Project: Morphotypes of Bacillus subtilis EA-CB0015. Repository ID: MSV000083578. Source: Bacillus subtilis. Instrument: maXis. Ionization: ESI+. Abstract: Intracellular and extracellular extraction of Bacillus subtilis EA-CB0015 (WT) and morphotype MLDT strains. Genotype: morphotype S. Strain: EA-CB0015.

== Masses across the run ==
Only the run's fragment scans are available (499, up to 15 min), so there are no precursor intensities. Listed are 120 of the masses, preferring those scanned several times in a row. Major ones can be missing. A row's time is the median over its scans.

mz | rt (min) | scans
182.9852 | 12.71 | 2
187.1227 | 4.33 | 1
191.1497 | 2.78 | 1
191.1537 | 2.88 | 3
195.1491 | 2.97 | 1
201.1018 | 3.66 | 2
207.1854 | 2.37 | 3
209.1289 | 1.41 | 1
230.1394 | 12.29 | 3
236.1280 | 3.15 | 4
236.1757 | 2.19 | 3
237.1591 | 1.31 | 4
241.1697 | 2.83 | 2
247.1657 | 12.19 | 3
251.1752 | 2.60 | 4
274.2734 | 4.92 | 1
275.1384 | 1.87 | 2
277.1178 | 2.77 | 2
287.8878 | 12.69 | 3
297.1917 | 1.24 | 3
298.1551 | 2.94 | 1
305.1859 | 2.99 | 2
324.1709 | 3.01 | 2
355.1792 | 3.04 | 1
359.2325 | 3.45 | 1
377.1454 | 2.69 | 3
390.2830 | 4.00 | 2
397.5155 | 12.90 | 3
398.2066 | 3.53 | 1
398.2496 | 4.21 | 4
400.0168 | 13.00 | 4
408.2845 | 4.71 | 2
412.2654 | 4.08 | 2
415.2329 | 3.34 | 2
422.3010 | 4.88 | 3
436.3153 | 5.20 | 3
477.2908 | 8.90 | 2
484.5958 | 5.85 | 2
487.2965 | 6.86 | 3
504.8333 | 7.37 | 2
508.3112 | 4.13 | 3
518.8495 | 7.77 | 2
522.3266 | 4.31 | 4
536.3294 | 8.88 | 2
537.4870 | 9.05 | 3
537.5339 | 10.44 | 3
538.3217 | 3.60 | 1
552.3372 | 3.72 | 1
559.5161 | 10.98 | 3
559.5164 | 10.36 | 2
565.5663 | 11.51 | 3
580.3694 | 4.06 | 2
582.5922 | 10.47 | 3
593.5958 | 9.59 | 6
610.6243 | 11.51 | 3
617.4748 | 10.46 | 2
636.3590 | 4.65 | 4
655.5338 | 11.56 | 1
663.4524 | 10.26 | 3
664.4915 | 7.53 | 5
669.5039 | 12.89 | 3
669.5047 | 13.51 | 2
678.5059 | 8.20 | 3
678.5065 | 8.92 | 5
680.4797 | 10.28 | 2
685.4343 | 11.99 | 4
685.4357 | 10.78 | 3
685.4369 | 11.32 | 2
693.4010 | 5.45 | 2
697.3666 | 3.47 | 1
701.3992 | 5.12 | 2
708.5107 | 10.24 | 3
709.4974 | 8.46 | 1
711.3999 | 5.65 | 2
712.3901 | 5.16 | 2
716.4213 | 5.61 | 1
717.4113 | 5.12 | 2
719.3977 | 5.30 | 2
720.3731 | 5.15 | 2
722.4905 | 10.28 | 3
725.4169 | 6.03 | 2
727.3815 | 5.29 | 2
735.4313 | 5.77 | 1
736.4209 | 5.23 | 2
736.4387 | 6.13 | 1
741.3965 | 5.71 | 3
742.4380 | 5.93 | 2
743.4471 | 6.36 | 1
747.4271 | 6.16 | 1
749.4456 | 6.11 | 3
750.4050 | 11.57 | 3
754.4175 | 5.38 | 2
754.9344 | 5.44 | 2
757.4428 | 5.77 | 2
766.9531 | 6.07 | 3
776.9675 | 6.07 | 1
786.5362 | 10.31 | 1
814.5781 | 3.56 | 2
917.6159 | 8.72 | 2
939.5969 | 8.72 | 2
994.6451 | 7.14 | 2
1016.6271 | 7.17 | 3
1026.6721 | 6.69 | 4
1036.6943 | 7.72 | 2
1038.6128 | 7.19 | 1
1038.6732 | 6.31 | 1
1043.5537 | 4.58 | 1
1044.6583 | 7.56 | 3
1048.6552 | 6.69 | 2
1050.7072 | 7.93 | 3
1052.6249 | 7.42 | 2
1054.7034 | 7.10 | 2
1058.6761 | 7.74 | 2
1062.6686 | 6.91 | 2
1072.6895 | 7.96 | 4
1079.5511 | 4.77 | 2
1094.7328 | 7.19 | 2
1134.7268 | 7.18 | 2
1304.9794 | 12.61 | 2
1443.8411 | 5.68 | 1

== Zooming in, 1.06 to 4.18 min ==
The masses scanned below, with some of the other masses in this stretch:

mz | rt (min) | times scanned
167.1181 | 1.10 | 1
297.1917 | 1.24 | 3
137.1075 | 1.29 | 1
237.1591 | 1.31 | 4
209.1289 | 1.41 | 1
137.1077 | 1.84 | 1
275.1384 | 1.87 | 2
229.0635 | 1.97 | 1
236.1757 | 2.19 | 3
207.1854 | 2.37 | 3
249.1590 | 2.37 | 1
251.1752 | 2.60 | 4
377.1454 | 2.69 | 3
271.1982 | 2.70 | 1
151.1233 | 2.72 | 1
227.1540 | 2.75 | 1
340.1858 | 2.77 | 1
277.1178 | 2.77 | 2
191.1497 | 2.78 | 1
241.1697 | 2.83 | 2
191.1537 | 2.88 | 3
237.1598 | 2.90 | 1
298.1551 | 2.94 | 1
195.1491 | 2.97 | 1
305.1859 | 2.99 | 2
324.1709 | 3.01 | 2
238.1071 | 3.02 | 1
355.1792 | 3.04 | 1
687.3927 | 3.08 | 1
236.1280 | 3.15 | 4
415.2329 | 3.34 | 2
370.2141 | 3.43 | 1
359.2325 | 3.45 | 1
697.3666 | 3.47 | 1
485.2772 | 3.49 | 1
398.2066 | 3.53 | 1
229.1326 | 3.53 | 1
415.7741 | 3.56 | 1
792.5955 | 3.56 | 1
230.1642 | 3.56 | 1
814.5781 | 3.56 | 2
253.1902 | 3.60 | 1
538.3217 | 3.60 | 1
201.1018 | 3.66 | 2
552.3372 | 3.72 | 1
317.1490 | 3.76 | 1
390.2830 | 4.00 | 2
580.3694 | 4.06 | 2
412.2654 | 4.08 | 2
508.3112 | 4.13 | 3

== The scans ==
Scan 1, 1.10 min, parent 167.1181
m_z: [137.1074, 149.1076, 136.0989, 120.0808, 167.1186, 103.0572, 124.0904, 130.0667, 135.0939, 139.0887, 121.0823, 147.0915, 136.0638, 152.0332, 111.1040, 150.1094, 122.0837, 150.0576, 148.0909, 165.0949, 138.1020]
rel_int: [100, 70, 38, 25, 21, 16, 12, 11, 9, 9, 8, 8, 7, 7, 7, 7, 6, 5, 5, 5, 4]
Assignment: Likely formula C9H14N2O ([M+H]+, ion C9H15N2O+).
Annotated peaks: 120.0808: C8H10N+ (CH5NO lost) | 137.1074: C8H13N2+ (CH2O lost) | 149.1076: C9H13N2+ (H2O lost) | 167.1186: precursor
Structure candidates for C9H14N2O [M+H]+, most likely first: 2-(3,5,6-trimethylpyrazin-2-yl)ethanol, Cc1nc(C)c(CCO)nc1C: 0.18 | other: 0.82

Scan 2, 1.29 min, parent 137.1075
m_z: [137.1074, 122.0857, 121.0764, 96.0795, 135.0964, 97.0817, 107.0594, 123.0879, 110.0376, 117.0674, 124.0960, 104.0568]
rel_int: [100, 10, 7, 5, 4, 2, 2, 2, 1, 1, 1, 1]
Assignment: Composition C8H13N2+; not identified further. A better scan would help confirm this.

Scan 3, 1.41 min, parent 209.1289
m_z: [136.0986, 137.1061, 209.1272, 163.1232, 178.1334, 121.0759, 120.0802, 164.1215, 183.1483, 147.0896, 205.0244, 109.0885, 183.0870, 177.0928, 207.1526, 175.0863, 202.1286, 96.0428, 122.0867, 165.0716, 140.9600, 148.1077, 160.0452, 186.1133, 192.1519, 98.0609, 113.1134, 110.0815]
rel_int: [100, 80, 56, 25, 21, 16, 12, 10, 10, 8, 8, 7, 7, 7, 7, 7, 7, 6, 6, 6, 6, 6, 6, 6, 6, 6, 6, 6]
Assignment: Best ion formula, uncertain: C11H17N2O2+.
Annotated peaks: 98.0609: C5H8NO+ | 120.0802: C8H10N+ (C3H7NO2 lost) | 121.0759: C7H9N2+ (C4H8O2 lost) | 163.1232: C10H15N2+ (CH2O2 lost) | 175.0863: C10H11N2O+ | 209.1272: precursor

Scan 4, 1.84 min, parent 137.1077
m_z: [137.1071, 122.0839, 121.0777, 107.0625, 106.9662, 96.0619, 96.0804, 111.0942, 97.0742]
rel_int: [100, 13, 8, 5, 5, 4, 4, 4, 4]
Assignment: Composition C8H13N2+; not identified further.
Annotated peaks: 96.0804: C6H10N+ (C2H3N lost) | 121.0777: C7H9N2+ (CH4 lost) | 137.1071: precursor

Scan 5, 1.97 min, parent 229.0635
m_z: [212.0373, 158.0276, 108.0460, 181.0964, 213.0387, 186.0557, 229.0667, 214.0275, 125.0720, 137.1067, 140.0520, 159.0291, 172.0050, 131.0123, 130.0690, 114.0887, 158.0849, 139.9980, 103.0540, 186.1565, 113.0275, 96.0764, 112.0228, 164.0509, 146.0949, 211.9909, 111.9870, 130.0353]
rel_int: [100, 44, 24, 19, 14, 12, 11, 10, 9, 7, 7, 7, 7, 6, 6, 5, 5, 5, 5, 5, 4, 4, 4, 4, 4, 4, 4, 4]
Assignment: Likely formula C9H12N2O3S ([M+H]+, ion C9H13N2O3S+).
Annotated peaks: 103.0540: C8H7+ | 108.0460: C6H6NO+ | 125.0720: C6H9N2O+ | 130.0690: C6H12NS+ (C3HNO3 lost) | 137.1067: C8H13N2+ (CO3S lost) | 140.0520: C7H10NS+ (C2H3NO3 lost) | 158.0276: C6H8NO2S+ (C3H5NO lost) | 181.0964: C9H13N2O2+ (OS lost) | 212.0373: C9H10NO3S+ (NH3 lost) | 229.0667: precursor

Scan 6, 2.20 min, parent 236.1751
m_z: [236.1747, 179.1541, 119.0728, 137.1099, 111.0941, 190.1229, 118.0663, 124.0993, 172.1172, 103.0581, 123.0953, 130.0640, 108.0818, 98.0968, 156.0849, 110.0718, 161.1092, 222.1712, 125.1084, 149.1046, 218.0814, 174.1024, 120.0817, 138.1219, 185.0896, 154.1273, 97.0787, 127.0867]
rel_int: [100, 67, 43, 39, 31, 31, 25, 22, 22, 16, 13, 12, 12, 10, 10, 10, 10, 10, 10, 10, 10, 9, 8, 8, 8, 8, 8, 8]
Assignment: Fragments with one fitting formula: 125.1084 C7H13N2+, 120.0817 C8H10N+, 118.0663 C8H8N+, 108.0818 C7H10N+, 98.0968 C6H12N+.

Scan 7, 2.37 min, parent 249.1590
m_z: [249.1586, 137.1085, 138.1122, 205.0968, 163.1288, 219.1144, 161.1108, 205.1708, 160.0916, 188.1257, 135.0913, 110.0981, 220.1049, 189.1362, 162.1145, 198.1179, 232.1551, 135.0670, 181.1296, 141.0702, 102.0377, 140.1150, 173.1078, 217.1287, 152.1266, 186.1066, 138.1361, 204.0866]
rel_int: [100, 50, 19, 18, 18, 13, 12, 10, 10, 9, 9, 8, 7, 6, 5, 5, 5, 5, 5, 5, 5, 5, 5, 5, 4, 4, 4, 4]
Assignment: Precursor loses CO2 to 205.1708. Fragments with one fitting formula: 137.1085 C8H13N2+, 110.0981 C7H12N+.

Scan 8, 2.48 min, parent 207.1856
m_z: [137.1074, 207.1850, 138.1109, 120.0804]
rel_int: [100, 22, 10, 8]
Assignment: Likely formula C13H22N2 ([M+H]+, ion C13H23N2+).
Annotated peaks: 120.0804: C8H10N+ (C5H13N lost) | 137.1074: C8H13N2+ (C5H10 lost) | 207.1850: precursor

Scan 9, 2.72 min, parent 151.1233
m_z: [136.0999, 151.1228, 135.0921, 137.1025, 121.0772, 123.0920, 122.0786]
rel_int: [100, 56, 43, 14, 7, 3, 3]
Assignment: Likely formula C9H14N2 ([M+H]+, ion C9H15N2+). Class: Diazines.
Annotated peaks: 121.0772: C7H9N2+ (C2H6 lost) | 135.0921: C8H11N2+ (CH4 lost) | 151.1228: precursor
Structure candidates for C9H14N2 [M+H]+, most likely first: 2-ethyl-3,5,6-trimethylpyrazine, CCc1nc(C)c(C)nc1C: 0.15 | 3,5-diethyl-2-methylpyrazine, CCc1cnc(C)c(CC)n1: 0.07 | Diethylmethyl pyrazine, CCc1ncc(C)nc1CC: 0.06 | 2,5-diethyl-3-methylpyrazine, CCc1cnc(CC)c(C)n1: 0.04 | other: 0.68

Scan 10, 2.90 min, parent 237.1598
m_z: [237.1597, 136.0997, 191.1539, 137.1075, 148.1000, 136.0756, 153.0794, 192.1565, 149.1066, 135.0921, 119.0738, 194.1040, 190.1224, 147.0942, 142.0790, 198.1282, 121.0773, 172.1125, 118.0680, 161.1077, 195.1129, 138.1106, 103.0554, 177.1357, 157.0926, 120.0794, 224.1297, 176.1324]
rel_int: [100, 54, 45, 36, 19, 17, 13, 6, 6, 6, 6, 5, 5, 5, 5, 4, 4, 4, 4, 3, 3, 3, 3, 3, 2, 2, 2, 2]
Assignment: Likely formula C13H20N2O2 ([M+H]+, ion C13H21N2O2+). Class: Carboxylic acids and derivatives.
Annotated peaks: 103.0554: C8H7+ | 121.0773: C7H9N2+ | 135.0921: C8H11N2+ | 136.0756: C8H10NO+ | 137.1075: C8H13N2+ | 149.1066: C9H13N2+ (C4H8O2 lost) | 161.1077: C10H13N2+ (C3H8O2 lost) | 172.1125: C12H14N+ | 190.1224: C12H16NO+ (CH5NO lost) | 191.1539: C12H19N2+ (CH2O2 lost) | 195.1129: C10H15N2O2+ (C3H6 lost) | 237.1597: precursor

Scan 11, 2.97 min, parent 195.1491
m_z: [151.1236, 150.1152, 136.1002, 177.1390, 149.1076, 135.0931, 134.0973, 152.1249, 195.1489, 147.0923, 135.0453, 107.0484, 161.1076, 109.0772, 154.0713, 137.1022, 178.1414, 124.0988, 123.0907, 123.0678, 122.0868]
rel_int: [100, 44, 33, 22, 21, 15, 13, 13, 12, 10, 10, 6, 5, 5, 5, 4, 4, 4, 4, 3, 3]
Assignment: Composition C11H19N2O+; not identified further.
Annotated peaks: 107.0484: C7H7O+ (C4H12N2 lost) | 109.0772: C6H9N2+ (C5H10O lost) | 134.0973: C9H12N+ (C2H7NO lost) | 135.0931: C8H11N2+ (C3H8O lost) | 147.0923: C9H11N2+ | 149.1076: C9H13N2+ (C2H6O lost) | 151.1236: C9H15N2+ (C2H4O lost) | 161.1076: C10H13N2+ | 177.1390: C11H17N2+ (H2O lost) | 195.1489: precursor

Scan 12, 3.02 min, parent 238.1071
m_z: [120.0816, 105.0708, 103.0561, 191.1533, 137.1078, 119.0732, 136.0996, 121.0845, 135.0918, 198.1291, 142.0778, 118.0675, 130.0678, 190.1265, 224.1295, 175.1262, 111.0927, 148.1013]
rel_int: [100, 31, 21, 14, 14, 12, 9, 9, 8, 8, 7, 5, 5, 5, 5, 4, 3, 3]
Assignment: Likely formula C12H15NO4 ([M+H]+, ion C12H16NO4+).
Annotated peaks: 105.0708: C8H9+ | 120.0816: C8H10N+

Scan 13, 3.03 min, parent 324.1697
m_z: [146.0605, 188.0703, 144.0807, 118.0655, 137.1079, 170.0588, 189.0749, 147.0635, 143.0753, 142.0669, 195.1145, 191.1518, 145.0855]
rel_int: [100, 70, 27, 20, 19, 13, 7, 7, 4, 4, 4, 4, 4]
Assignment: Fragments with one fitting formula: 137.1079 C8H13N2+, 118.0655 C8H8N+.

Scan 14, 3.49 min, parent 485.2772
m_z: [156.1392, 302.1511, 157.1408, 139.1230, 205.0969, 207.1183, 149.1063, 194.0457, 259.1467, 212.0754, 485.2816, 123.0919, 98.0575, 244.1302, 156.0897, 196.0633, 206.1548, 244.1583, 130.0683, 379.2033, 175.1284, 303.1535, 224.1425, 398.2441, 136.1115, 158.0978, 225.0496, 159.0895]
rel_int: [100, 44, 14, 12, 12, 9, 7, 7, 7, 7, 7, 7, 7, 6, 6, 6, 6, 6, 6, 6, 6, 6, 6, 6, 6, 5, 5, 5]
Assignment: Fragments with one fitting formula: 158.0978 C11H12N+, 123.0919 C7H11N2+.

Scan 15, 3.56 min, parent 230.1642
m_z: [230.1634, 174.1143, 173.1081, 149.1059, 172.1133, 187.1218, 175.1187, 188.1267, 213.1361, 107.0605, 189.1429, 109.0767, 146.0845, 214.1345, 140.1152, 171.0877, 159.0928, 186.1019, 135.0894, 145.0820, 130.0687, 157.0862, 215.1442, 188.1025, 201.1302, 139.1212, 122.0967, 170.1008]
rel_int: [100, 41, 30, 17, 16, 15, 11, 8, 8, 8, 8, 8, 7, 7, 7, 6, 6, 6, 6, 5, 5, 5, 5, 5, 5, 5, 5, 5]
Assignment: Fragments with one fitting formula: 122.0967 C8H12N+, 109.0767 C6H9N2+.

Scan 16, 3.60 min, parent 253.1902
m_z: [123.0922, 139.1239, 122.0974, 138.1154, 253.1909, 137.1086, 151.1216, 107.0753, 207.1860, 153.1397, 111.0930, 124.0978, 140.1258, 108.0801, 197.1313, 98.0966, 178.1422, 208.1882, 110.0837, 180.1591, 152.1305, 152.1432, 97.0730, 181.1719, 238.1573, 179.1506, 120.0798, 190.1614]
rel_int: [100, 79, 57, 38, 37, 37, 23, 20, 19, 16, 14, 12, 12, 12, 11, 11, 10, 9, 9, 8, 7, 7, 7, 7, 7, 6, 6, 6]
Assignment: Likely formula C14H24N2O2 ([M+H]+, ion C14H25N2O2+). Class: Carboxylic acids and derivatives.
Annotated peaks: 98.0966: C6H12N+ | 108.0801: C7H10N+ | 111.0930: C6H11N2+ | 120.0798: C8H10N+ | 122.0974: C8H12N+ | 123.0922: C7H11N2+ | 137.1086: C8H13N2+ | 139.1239: C8H15N2+ | 152.1432: C10H18N+ | 153.1397: C9H17N2+ | 181.1719: C11H21N2+ (C3H4O2 lost) | 207.1860: C13H23N2+ (CH2O2 lost) | 253.1909: precursor

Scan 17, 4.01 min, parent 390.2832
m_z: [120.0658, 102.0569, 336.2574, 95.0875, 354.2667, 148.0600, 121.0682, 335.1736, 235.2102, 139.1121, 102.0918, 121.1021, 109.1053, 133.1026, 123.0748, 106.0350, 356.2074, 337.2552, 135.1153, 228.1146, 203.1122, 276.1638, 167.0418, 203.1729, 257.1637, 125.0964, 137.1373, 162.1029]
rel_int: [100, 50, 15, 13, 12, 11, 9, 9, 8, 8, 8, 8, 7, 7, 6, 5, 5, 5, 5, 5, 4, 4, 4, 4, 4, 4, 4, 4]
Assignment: Best ion formula, uncertain: C20H40NO6+.
Annotated peaks: 102.0918: C5H12NO+ | 120.0658: C4H10NO3+ | 121.1021: C9H13+ | 133.1026: C10H13+ | 139.1121: C9H15O+ | 148.0600: C5H10NO4+ | 354.2667: C20H36NO4+ (2 H2O lost)

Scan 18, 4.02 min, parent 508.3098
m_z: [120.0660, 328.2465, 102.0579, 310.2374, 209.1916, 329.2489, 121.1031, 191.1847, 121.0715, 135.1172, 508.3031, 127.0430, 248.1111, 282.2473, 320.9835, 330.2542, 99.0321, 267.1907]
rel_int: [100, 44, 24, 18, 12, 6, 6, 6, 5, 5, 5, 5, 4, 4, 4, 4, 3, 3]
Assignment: Likely formula C24H45NO10 ([M+H]+, ion C24H46NO10+). Class: Fatty Acyls.
Annotated peaks: 120.0660: C4H10NO3+ | 135.1172: C10H15+ | 209.1916: C14H25O+ | 310.2374: C18H32NO3+ | 328.2465: C18H34NO4+

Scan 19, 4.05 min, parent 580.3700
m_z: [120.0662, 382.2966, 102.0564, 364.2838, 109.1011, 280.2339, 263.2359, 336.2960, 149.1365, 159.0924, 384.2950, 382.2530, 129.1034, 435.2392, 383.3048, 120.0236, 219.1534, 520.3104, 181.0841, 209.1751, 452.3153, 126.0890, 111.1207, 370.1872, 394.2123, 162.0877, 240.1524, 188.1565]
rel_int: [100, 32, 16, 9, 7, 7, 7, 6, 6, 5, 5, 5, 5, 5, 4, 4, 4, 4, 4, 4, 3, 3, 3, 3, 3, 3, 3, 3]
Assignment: Fragments with one fitting formula: 120.0662 C4H10NO3+, 102.0564 C4H8NO2+.

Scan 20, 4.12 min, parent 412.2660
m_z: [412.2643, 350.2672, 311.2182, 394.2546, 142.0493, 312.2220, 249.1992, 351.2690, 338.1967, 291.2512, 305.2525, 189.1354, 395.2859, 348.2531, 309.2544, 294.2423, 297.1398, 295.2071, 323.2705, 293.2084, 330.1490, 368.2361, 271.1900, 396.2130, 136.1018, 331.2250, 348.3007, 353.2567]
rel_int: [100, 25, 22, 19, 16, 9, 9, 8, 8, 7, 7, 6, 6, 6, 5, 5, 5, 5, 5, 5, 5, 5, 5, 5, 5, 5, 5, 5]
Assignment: Best ion formula, uncertain: C20H39NNaO6+. This ion alone may not settle the call.
Annotated peaks: 291.2512: C16H35O4+ | 293.2084: C16H30NaO3+ | 311.2182: C16H32NaO4+ | 338.1967: C16H29NNaO5+ (C4H10O lost) | 348.2531: C19H35NNaO3+ (CH2O2 + H2O lost) | 350.2672: C19H37NNaO3+ (CH2O3 lost) | 394.2546: C20H37NNaO5+ (H2O lost) | 412.2643: precursor

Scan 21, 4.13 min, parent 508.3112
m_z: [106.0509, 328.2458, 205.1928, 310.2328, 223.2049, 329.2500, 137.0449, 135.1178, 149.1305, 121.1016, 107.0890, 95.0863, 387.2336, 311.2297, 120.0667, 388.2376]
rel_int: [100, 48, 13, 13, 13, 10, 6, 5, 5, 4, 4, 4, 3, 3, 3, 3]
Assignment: Best ion formula, uncertain: C24H46NO10+. A better scan would help confirm this.
Annotated peaks: 106.0509: C3H8NO3+ | 121.1016: C9H13+ | 135.1178: C10H15+ | 137.0449: C4H9O5+ | 223.2049: C15H27O+
Structure candidates for C24H45NO10 [M+H]+, most likely first: Broussonetine A, O=C(CCCO)CCCCCCCCCC1NC(CO)C(O)C1OC1OC(CO)C(O)C(O)C1O: 0.14 | Broussonetine B, O=C(CCCCO)CCCCCCCCC1NC(CO)C(O)C1OC1OC(CO)C(O)C(O)C1O: 0.13 | O=C(O)CC(CCCCCCCCCC1CCC(O)C(CO)N1)OC1OC(CO)C(O)C(O)C1O: 0.03 | other: 0.70

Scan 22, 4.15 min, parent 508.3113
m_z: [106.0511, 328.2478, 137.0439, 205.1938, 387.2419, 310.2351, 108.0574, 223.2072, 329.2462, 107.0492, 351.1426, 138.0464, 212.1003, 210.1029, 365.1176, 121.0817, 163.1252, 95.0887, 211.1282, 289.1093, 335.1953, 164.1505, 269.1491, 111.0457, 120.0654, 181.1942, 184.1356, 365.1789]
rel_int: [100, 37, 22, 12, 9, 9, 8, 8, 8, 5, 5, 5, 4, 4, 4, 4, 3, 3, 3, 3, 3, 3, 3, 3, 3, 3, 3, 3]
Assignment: Best ion formula, uncertain: C24H46NO10+. A better scan would help confirm this.
Annotated peaks: 106.0511: C3H8NO3+ | 107.0492: C7H7O+ | 137.0439: C4H9O5+ | 223.2072: C15H27O+ | 328.2478: C18H34NO4+ | 329.2462: C22H33O2+
Structure candidates for C24H45NO10 [M+H]+, most likely first: Broussonetine A, O=C(CCCO)CCCCCCCCCC1NC(CO)C(O)C1OC1OC(CO)C(O)C(O)C1O: 0.14 | Broussonetine B, O=C(CCCCO)CCCCCCCCC1NC(CO)C(O)C1OC1OC(CO)C(O)C(O)C1O: 0.13 | O=C(O)CC(CCCCCCCCCC1CCC(O)C(CO)N1)OC1OC(CO)C(O)C(O)C1O: 0.03 | other: 0.70

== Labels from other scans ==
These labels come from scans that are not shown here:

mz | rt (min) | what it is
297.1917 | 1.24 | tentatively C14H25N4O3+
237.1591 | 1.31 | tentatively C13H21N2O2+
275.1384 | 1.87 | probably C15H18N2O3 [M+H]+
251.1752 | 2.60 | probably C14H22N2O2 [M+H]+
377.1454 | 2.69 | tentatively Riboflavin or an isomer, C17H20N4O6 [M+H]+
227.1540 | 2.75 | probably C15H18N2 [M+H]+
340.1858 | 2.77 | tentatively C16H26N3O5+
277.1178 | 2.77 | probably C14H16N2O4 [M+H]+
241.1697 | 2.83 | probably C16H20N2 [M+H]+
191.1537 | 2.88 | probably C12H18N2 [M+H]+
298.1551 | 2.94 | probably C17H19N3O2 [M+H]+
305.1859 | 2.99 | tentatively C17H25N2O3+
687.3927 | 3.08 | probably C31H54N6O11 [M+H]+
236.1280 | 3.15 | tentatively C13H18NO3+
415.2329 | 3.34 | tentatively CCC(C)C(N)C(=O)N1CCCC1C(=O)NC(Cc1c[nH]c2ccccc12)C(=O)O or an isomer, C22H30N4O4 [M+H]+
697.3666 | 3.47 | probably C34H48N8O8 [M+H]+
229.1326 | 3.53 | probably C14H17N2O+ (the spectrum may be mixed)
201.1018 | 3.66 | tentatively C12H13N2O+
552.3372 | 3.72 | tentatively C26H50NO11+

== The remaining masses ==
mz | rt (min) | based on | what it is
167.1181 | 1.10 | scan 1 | probably C9H14N2O [M+H]+
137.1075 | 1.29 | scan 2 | probably C8H13N2+
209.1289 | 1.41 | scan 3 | tentatively C11H17N2O2+
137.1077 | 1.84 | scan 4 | C8H13N2+
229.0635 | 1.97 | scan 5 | probably C9H12N2O3S [M+H]+
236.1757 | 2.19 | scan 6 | unassigned
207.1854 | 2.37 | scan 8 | probably C13H22N2 [M+H]+
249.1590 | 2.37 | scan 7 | unassigned
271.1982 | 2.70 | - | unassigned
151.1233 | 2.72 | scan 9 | probably C9H14N2 [M+H]+
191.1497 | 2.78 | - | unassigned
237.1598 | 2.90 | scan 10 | probably C13H20N2O2 [M+H]+
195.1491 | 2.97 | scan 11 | C11H19N2O+
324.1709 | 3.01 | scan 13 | unassigned
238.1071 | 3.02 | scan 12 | probably C12H15NO4 [M+H]+
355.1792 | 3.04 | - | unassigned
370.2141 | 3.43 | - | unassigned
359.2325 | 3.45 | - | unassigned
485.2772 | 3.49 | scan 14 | unassigned
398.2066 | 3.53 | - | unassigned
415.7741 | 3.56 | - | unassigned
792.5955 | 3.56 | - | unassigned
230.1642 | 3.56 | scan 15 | unassigned
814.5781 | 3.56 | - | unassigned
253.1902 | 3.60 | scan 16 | probably C14H24N2O2 [M+H]+
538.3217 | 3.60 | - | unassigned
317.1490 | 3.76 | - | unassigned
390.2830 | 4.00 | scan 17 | tentatively C20H40NO6+
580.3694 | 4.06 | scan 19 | unassigned
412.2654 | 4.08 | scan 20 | tentatively C20H39NNaO6+
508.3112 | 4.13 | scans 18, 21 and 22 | probably C24H45NO10 [M+H]+